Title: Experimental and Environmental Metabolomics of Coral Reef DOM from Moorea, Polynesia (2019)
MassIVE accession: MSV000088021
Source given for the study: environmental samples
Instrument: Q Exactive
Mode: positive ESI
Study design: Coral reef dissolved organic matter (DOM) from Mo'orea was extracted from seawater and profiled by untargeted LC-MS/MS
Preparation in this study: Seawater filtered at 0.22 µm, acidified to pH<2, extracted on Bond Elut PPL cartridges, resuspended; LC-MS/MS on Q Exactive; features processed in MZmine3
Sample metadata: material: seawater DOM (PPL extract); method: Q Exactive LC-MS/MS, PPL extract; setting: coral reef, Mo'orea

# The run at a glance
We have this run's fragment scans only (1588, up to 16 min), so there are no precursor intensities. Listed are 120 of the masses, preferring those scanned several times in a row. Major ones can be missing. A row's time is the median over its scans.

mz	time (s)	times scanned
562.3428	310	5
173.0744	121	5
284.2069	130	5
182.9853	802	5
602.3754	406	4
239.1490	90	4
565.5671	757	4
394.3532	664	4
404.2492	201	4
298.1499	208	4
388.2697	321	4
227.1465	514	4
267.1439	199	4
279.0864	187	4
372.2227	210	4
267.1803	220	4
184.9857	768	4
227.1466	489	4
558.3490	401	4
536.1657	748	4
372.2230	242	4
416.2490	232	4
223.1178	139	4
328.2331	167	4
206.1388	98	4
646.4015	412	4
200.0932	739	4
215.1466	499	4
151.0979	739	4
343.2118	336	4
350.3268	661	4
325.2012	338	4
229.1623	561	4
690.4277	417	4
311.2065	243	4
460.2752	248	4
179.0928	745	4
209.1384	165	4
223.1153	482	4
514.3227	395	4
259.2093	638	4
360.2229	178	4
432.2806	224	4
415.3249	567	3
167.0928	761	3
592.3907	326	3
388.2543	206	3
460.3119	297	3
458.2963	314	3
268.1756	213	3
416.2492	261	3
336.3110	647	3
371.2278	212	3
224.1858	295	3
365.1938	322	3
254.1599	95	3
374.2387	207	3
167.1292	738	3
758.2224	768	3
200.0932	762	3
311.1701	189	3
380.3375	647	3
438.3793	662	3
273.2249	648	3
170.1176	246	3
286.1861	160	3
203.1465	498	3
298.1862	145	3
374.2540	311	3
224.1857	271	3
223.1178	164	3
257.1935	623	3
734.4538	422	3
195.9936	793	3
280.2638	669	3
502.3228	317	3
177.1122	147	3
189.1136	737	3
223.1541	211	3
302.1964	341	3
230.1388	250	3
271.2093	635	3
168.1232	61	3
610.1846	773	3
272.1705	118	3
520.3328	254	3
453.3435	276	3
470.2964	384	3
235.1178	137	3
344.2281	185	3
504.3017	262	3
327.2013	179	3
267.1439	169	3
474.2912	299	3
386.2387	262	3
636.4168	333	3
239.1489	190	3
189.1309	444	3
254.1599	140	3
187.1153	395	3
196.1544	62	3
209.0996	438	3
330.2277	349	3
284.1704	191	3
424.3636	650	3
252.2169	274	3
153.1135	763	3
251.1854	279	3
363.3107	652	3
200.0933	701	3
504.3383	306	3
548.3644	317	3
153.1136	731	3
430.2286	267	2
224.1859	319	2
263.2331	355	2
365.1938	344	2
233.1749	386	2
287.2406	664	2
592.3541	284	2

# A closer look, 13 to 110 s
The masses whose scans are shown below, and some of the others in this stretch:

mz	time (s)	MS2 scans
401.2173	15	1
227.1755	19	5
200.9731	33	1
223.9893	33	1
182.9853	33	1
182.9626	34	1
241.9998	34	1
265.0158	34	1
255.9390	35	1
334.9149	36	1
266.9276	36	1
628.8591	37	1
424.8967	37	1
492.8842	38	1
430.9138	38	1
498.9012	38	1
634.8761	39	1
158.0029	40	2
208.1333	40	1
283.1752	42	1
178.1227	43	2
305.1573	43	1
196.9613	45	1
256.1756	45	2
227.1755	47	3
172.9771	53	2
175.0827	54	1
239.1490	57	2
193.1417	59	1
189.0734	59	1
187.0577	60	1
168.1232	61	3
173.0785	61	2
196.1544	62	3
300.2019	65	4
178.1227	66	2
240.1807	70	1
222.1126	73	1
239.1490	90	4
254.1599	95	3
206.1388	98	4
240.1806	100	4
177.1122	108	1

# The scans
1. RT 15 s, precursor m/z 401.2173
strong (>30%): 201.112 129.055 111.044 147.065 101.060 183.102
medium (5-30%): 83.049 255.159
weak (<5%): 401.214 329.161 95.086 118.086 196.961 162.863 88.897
The ion is C20H33O8+. (p = 1.00). Likely class: Carboxylic acids and derivatives.
Assigned peaks:
- m/z 401.214 C20H33O8+ precursor
- m/z 255.159 C14H23O4+
- m/z 201.112 C10H17O4+
- m/z 183.102 C10H15O3+
- m/z 147.065 C6H11O4+
- m/z 129.055 C6H9O3+
- m/z 111.044 C6H7O2+
- m/z 101.060 C5H9O2+
- m/z 83.049 C5H7O+

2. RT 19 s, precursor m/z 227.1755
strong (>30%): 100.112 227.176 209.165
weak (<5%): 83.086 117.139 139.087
The ion is C12H23N2O2+. (p = 1.00).
Assigned peaks:
- m/z 227.176 C12H23N2O2+ precursor
- m/z 209.165 C12H21N2O+ (loss of H2O)
- m/z 100.112 C6H14N+
- m/z 83.086 C6H11+

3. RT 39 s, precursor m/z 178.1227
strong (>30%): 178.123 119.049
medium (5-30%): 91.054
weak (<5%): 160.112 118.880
The ion is C11H16NO+. (p = 1.00).
Assigned peaks:
- m/z 178.123 C11H16NO+ precursor
- m/z 119.049 C8H7O+ (loss of C3H9N)
- m/z 91.054 C7H7+ (loss of C4H9NO)

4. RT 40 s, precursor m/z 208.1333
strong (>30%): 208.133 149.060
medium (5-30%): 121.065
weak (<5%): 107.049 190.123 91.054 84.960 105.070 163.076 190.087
The ion is C12H18NO2+. (p = 1.00).
Assigned peaks:
- m/z 208.133 C12H18NO2+ precursor
- m/z 149.060 C9H9O2+ (loss of C3H9N)
- m/z 121.065 C8H9O+ (loss of C4H9NO)
- m/z 107.049 C7H7O+

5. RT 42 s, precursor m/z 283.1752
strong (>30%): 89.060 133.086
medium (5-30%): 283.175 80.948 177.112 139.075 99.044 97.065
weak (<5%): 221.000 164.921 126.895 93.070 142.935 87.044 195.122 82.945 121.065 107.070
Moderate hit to Hexaethylene glycol, OCCOCCOCCOCCOCCOCCO; C12H26O7 as [M+H]+. The formula is firmer than the structure.
Assigned peaks:
- m/z 283.175 C12H27O7+ precursor
- m/z 195.122 C8H19O5+ (loss of C4H8O2)
- m/z 177.112 C8H17O4+
- m/z 89.060 C4H9O2+
- m/z 87.044 C4H7O2+

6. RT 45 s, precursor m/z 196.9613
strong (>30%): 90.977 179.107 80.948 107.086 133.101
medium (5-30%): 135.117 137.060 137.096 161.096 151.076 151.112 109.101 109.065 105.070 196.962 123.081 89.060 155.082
Likely inorganic or metal-containing ion. A better scan would help confirm this. (p = 0.76)

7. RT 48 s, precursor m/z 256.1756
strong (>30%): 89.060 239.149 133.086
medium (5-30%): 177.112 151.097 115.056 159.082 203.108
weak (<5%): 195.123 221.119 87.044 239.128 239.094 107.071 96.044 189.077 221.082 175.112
Best structure, with high confidence: pentaethylene glycol, OCCOCCOCCOCCOCCO (C10H22O6, [M+NH4]+). (p = 0.90). Likely class: Organooxygen compounds.
Chance of each structure for C10H22O6 [M+NH4]+:
- pentaethylene glycol, OCCOCCOCCOCCOCCO 0.90
- none of these 0.10
Assigned peaks:
- m/z 239.149 C10H23O6+ (loss of NH3)
- m/z 195.123 C8H19O5+ (loss of C2H7NO)
- m/z 177.112 C8H17O4+
- m/z 151.097 C6H15O4+
- m/z 89.060 C4H9O2+
- m/z 87.044 C4H7O2+

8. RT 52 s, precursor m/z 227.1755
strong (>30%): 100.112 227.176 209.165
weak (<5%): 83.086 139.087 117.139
The ion is C12H23N2O2+. (p = 1.00).
Assigned peaks:
- m/z 227.176 C12H23N2O2+ precursor
- m/z 209.165 C12H21N2O+ (loss of H2O)
- m/z 100.112 C6H14N+
- m/z 83.086 C6H11+

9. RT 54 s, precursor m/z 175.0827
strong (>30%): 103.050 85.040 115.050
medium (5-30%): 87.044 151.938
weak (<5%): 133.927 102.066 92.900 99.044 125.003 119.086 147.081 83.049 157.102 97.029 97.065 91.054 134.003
Ion C5H11N4O3+, likely [M+H]+ of C5H10N4O3; structure open. (p = 0.81).
Assigned peaks:
- m/z 115.050 C4H7N2O2+ (loss of CH4N2O)
- m/z 103.050 C3H7N2O2+ (loss of C2H4N2O)
- m/z 85.040 C3H5N2O+ (loss of C2H6N2O2)

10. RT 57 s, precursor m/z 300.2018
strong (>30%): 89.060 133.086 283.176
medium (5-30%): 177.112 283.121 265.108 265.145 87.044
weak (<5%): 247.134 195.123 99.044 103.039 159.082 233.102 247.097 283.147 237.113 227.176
Best structure, with high confidence: Hexaethylene glycol, OCCOCCOCCOCCOCCOCCO (C12H26O7, [M+NH4]+). (p = 0.92). Likely class: Organooxygen compounds.
Chance of each structure for C12H26O7 [M+NH4]+:
- Hexaethylene glycol, OCCOCCOCCOCCOCCOCCO 0.92
- none of these 0.08
Assigned peaks:
- m/z 283.176 C12H27O7+ (loss of NH3)
- m/z 195.123 C8H19O5+
- m/z 89.060 C4H9O2+
- m/z 87.044 C4H7O2+

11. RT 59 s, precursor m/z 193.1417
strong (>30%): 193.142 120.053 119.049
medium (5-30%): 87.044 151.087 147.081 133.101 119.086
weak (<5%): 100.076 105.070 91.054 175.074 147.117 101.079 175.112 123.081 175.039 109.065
The ion is C12H18NO+. The selected precursor is its M+1 isotope peak.

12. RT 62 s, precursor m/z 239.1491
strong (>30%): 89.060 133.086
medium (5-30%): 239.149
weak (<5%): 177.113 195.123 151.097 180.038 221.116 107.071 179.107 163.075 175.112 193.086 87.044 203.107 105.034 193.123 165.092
[M+H]+ of C10H22O6, probably pentaethylene glycol, OCCOCCOCCOCCOCCO. (p = 0.86).
Chance of each structure for C10H22O6 [M+H]+:
- pentaethylene glycol, OCCOCCOCCOCCOCCO 0.86
- none of these 0.14
Assigned peaks:
- m/z 239.149 C10H23O6+ precursor
- m/z 89.060 C4H9O2+

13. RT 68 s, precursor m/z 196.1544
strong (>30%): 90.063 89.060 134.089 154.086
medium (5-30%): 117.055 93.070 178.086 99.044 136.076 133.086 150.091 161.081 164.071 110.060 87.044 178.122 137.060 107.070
Best ion formula, uncertain: C8H22NO4+. A better scan would help confirm this.

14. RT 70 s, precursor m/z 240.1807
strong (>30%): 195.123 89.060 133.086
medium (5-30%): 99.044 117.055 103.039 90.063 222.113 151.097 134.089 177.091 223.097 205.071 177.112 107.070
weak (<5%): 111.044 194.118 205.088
Ion C10H26NO5+, likely [M+NH4]+ of C10H22O5; structure open. (p = 0.89). Likely class: Organooxygen compounds.
Chance of each structure for C10H22O5 [M+NH4]+:
- 3,6,9,12-Tetraoxatetradecan-1-ol, CCOCCOCCOCCOCCO 0.43
- none of these 0.57
Assigned peaks:
- m/z 195.123 C8H19O5+ (loss of C2H7N)
- m/z 177.112 C8H17O4+
- m/z 151.097 C6H15O4+ (loss of C4H11NO)
- m/z 117.055 C5H9O3+
- m/z 111.044 C6H7O2+
- m/z 107.070 C4H11O3+
- m/z 103.039 C4H7O3+
- m/z 99.044 C5H7O2+
- m/z 89.060 C4H9O2+

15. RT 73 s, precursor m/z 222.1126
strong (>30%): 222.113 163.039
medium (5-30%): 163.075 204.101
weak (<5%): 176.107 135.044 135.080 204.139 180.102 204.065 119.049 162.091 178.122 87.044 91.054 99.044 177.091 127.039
The ion is C12H16NO3+. (p = 0.99).
Assigned peaks:
- m/z 222.113 C12H16NO3+ precursor
- m/z 204.101 C12H14NO2+ (loss of H2O)
- m/z 176.107 C11H14NO+ (loss of CH2O2)
- m/z 163.075 C10H11O2+ (loss of C2H5NO)
- m/z 163.039 C9H7O3+ (loss of C3H9N)

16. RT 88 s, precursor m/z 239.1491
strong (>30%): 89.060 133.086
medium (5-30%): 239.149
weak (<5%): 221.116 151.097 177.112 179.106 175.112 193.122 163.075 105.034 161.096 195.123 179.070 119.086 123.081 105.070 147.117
[M+H]+ of C10H22O6, probably pentaethylene glycol, OCCOCCOCCOCCOCCO. (p = 0.87). Likely class: Organooxygen compounds.
Chance of each structure for C10H22O6 [M+H]+:
- pentaethylene glycol, OCCOCCOCCOCCOCCO 0.87
- none of these 0.13
Assigned peaks:
- m/z 239.149 C10H23O6+ precursor
- m/z 89.060 C4H9O2+

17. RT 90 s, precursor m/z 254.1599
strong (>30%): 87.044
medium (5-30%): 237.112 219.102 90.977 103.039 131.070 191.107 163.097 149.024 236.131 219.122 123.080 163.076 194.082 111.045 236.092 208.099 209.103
Best ion formula, uncertain: C10H24NO6+. (p = 0.57).
Assigned peaks:
- m/z 209.103 C8H17O6+ (loss of C2H7N)
- m/z 163.097 C7H15O4+ (loss of C3H9NO2)
- m/z 131.070 C6H11O3+
- m/z 123.080 C8H11O+
- m/z 111.045 C6H7O2+
- m/z 103.039 C4H7O3+
- m/z 87.044 C4H7O2+

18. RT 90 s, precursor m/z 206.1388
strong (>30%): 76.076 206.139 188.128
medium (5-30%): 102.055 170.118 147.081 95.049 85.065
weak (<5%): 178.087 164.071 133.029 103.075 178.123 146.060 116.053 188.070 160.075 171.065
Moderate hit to Dexpanthenol, CC(C)(CO)C(O)C(=O)NCCCO; C9H19NO4 as [M+H]+. The formula is firmer than the structure.
Assigned peaks:
- m/z 206.139 C9H20NO4+ precursor
- m/z 188.128 C9H18NO3+ (loss of H2O)
- m/z 170.118 C9H16NO2+ (loss of 2 H2O)
- m/z 103.075 C5H11O2+
- m/z 102.055 C4H8NO2+
- m/z 95.049 C6H7O+
- m/z 85.065 C5H9O+
- m/z 76.076 C3H10NO+

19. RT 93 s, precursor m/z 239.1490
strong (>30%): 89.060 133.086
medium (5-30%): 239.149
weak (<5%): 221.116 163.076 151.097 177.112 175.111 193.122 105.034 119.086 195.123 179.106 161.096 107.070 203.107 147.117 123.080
[M+H]+ of C10H22O6, probably pentaethylene glycol, OCCOCCOCCOCCOCCO. (p = 0.87).
Chance of each structure for C10H22O6 [M+H]+:
- pentaethylene glycol, OCCOCCOCCOCCOCCO 0.87
- none of these 0.13
Assigned peaks:
- m/z 239.149 C10H23O6+ precursor
- m/z 151.097 C6H15O4+ (loss of C4H8O2)
- m/z 89.060 C4H9O2+

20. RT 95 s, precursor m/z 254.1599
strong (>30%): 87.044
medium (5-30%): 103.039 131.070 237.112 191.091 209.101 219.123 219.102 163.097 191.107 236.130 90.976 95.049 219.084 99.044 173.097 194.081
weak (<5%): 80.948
Best ion formula, uncertain: C10H24NO6+. (p = 0.59).
Assigned peaks:
- m/z 219.123 C10H19O5+ (loss of H2O + NH3)
- m/z 209.101 C8H17O6+ (loss of C2H7N)
- m/z 191.091 C8H15O5+
- m/z 163.097 C7H15O4+ (loss of C3H9NO2)
- m/z 131.070 C6H11O3+
- m/z 103.039 C4H7O3+
- m/z 99.044 C5H7O2+
- m/z 95.049 C6H7O+
- m/z 87.044 C4H7O2+

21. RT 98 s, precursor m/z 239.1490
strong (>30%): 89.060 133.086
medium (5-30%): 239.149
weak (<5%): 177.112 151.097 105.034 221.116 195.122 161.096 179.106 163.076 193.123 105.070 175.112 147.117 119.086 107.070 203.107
[M+H]+ of C10H22O6, probably pentaethylene glycol, OCCOCCOCCOCCOCCO. (p = 0.88). Likely class: Organooxygen compounds.
Chance of each structure for C10H22O6 [M+H]+:
- pentaethylene glycol, OCCOCCOCCOCCOCCO 0.88
- none of these 0.12
Assigned peaks:
- m/z 239.149 C10H23O6+ precursor
- m/z 177.112 C8H17O4+ (loss of C2H6O2)
- m/z 89.060 C4H9O2+

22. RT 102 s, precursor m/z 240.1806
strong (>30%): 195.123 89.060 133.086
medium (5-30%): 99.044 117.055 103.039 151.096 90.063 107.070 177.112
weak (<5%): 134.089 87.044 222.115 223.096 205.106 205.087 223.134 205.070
[M+NH4]+ of C10H22O5, probably 3,6,9,12-Tetraoxatetradecan-1-ol, CCOCCOCCOCCOCCO. (p = 0.72).
Chance of each structure for C10H22O5 [M+NH4]+:
- 3,6,9,12-Tetraoxatetradecan-1-ol, CCOCCOCCOCCOCCO 0.72
- none of these 0.28
Assigned peaks:
- m/z 195.123 C8H19O5+ (loss of C2H7N)
- m/z 177.112 C8H17O4+
- m/z 151.096 C6H15O4+ (loss of C4H11NO)
- m/z 117.055 C5H9O3+
- m/z 107.070 C4H11O3+
- m/z 103.039 C4H7O3+
- m/z 99.044 C5H7O2+
- m/z 89.060 C4H9O2+

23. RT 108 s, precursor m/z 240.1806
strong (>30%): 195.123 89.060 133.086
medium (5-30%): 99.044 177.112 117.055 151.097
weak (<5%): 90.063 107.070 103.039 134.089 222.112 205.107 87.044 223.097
[M+NH4]+ of C10H22O5, probably 3,6,9,12-Tetraoxatetradecan-1-ol, CCOCCOCCOCCOCCO. (p = 0.72).
Chance of each structure for C10H22O5 [M+NH4]+:
- 3,6,9,12-Tetraoxatetradecan-1-ol, CCOCCOCCOCCOCCO 0.72
- none of these 0.28
Assigned peaks:
- m/z 195.123 C8H19O5+ (loss of C2H7N)
- m/z 177.112 C8H17O4+
- m/z 151.097 C6H15O4+ (loss of C4H11NO)
- m/z 117.055 C5H9O3+
- m/z 107.070 C4H11O3+
- m/z 99.044 C5H7O2+
- m/z 89.060 C4H9O2+

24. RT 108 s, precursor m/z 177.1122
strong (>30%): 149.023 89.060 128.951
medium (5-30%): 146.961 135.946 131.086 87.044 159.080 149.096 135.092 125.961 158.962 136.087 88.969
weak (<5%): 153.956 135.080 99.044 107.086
Ion C8H17O4+, likely [M+H]+ of C8H16O4; structure open. Some main peaks are unassigned, so the spectrum may be mixed.

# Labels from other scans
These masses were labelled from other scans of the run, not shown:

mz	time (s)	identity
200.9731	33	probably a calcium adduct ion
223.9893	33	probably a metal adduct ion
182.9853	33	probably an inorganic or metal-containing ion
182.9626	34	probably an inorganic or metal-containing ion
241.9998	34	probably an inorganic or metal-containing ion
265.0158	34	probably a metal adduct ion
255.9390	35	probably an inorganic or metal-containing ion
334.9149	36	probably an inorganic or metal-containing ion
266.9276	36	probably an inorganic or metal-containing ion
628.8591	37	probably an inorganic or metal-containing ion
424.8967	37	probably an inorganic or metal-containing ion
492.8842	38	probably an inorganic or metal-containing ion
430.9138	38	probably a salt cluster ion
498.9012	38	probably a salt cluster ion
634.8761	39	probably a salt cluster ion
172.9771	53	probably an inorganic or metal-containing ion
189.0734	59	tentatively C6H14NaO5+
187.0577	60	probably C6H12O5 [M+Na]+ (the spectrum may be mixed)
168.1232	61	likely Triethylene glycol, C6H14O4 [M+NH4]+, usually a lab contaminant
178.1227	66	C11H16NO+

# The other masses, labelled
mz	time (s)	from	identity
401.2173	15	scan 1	C20H33O8+
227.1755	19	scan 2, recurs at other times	C12H23N2O2+ (perhaps background, or a peak's tail)
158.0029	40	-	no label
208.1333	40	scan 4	C12H18NO2+
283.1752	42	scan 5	tentatively Hexaethylene glycol or an isomer, C12H26O7 [M+H]+, usually a lab contaminant
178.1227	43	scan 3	C11H16NO+
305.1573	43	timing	probably [M+Na]+ of the molecule that gives 283.1752 (tentatively Hexaethylene glycol or an isomer), usually a lab contaminant
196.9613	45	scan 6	probably an inorganic or metal-containing ion
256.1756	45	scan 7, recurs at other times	pentaethylene glycol, C10H22O6 [M+NH4]+, usually a lab contaminant (perhaps background, or a peak's tail)
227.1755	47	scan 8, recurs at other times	C12H23N2O2+ (perhaps background, or a peak's tail)
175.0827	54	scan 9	probably C5H10N4O3 [M+H]+
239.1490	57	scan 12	likely pentaethylene glycol, C10H22O6 [M+H]+, usually a lab contaminant
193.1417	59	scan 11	perhaps an isotope peak of C12H18NO+
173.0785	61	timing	probably [M+Na]+ of the molecule that gives 168.1232 (likely Triethylene glycol), usually a lab contaminant
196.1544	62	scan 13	tentatively C8H22NO4+
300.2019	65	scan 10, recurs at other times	Hexaethylene glycol, C12H26O7 [M+NH4]+, usually a lab contaminant (perhaps background, or a peak's tail)
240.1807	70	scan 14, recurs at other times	probably C10H22O5 [M+NH4]+ (perhaps background, or a peak's tail)
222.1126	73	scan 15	C12H16NO3+
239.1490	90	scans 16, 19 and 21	likely pentaethylene glycol, C10H22O6 [M+H]+, usually a lab contaminant
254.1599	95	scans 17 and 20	tentatively C10H24NO6+
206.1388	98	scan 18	tentatively Dexpanthenol or an isomer, C9H19NO4 [M+H]+
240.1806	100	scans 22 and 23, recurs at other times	likely 3,6,9,12-Tetraoxatetradecan-1-ol, C10H22O5 [M+NH4]+, usually a lab contaminant (perhaps background, or a peak's tail)
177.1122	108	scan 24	probably C8H16O4 [M+H]+ (the spectrum may be mixed)

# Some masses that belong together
- At 42 s, 2 masses probably come from one molecule, tentatively Hexaethylene glycol or an isomer (C12H26O7), usually a lab contaminant: 283.1752 [M+H]+ and 305.1573 [M+Na]+.
- At 61 s, 2 masses probably come from one molecule, likely Triethylene glycol (C6H14O4), usually a lab contaminant: 168.1232 [M+NH4]+ and 173.0785 [M+Na]+.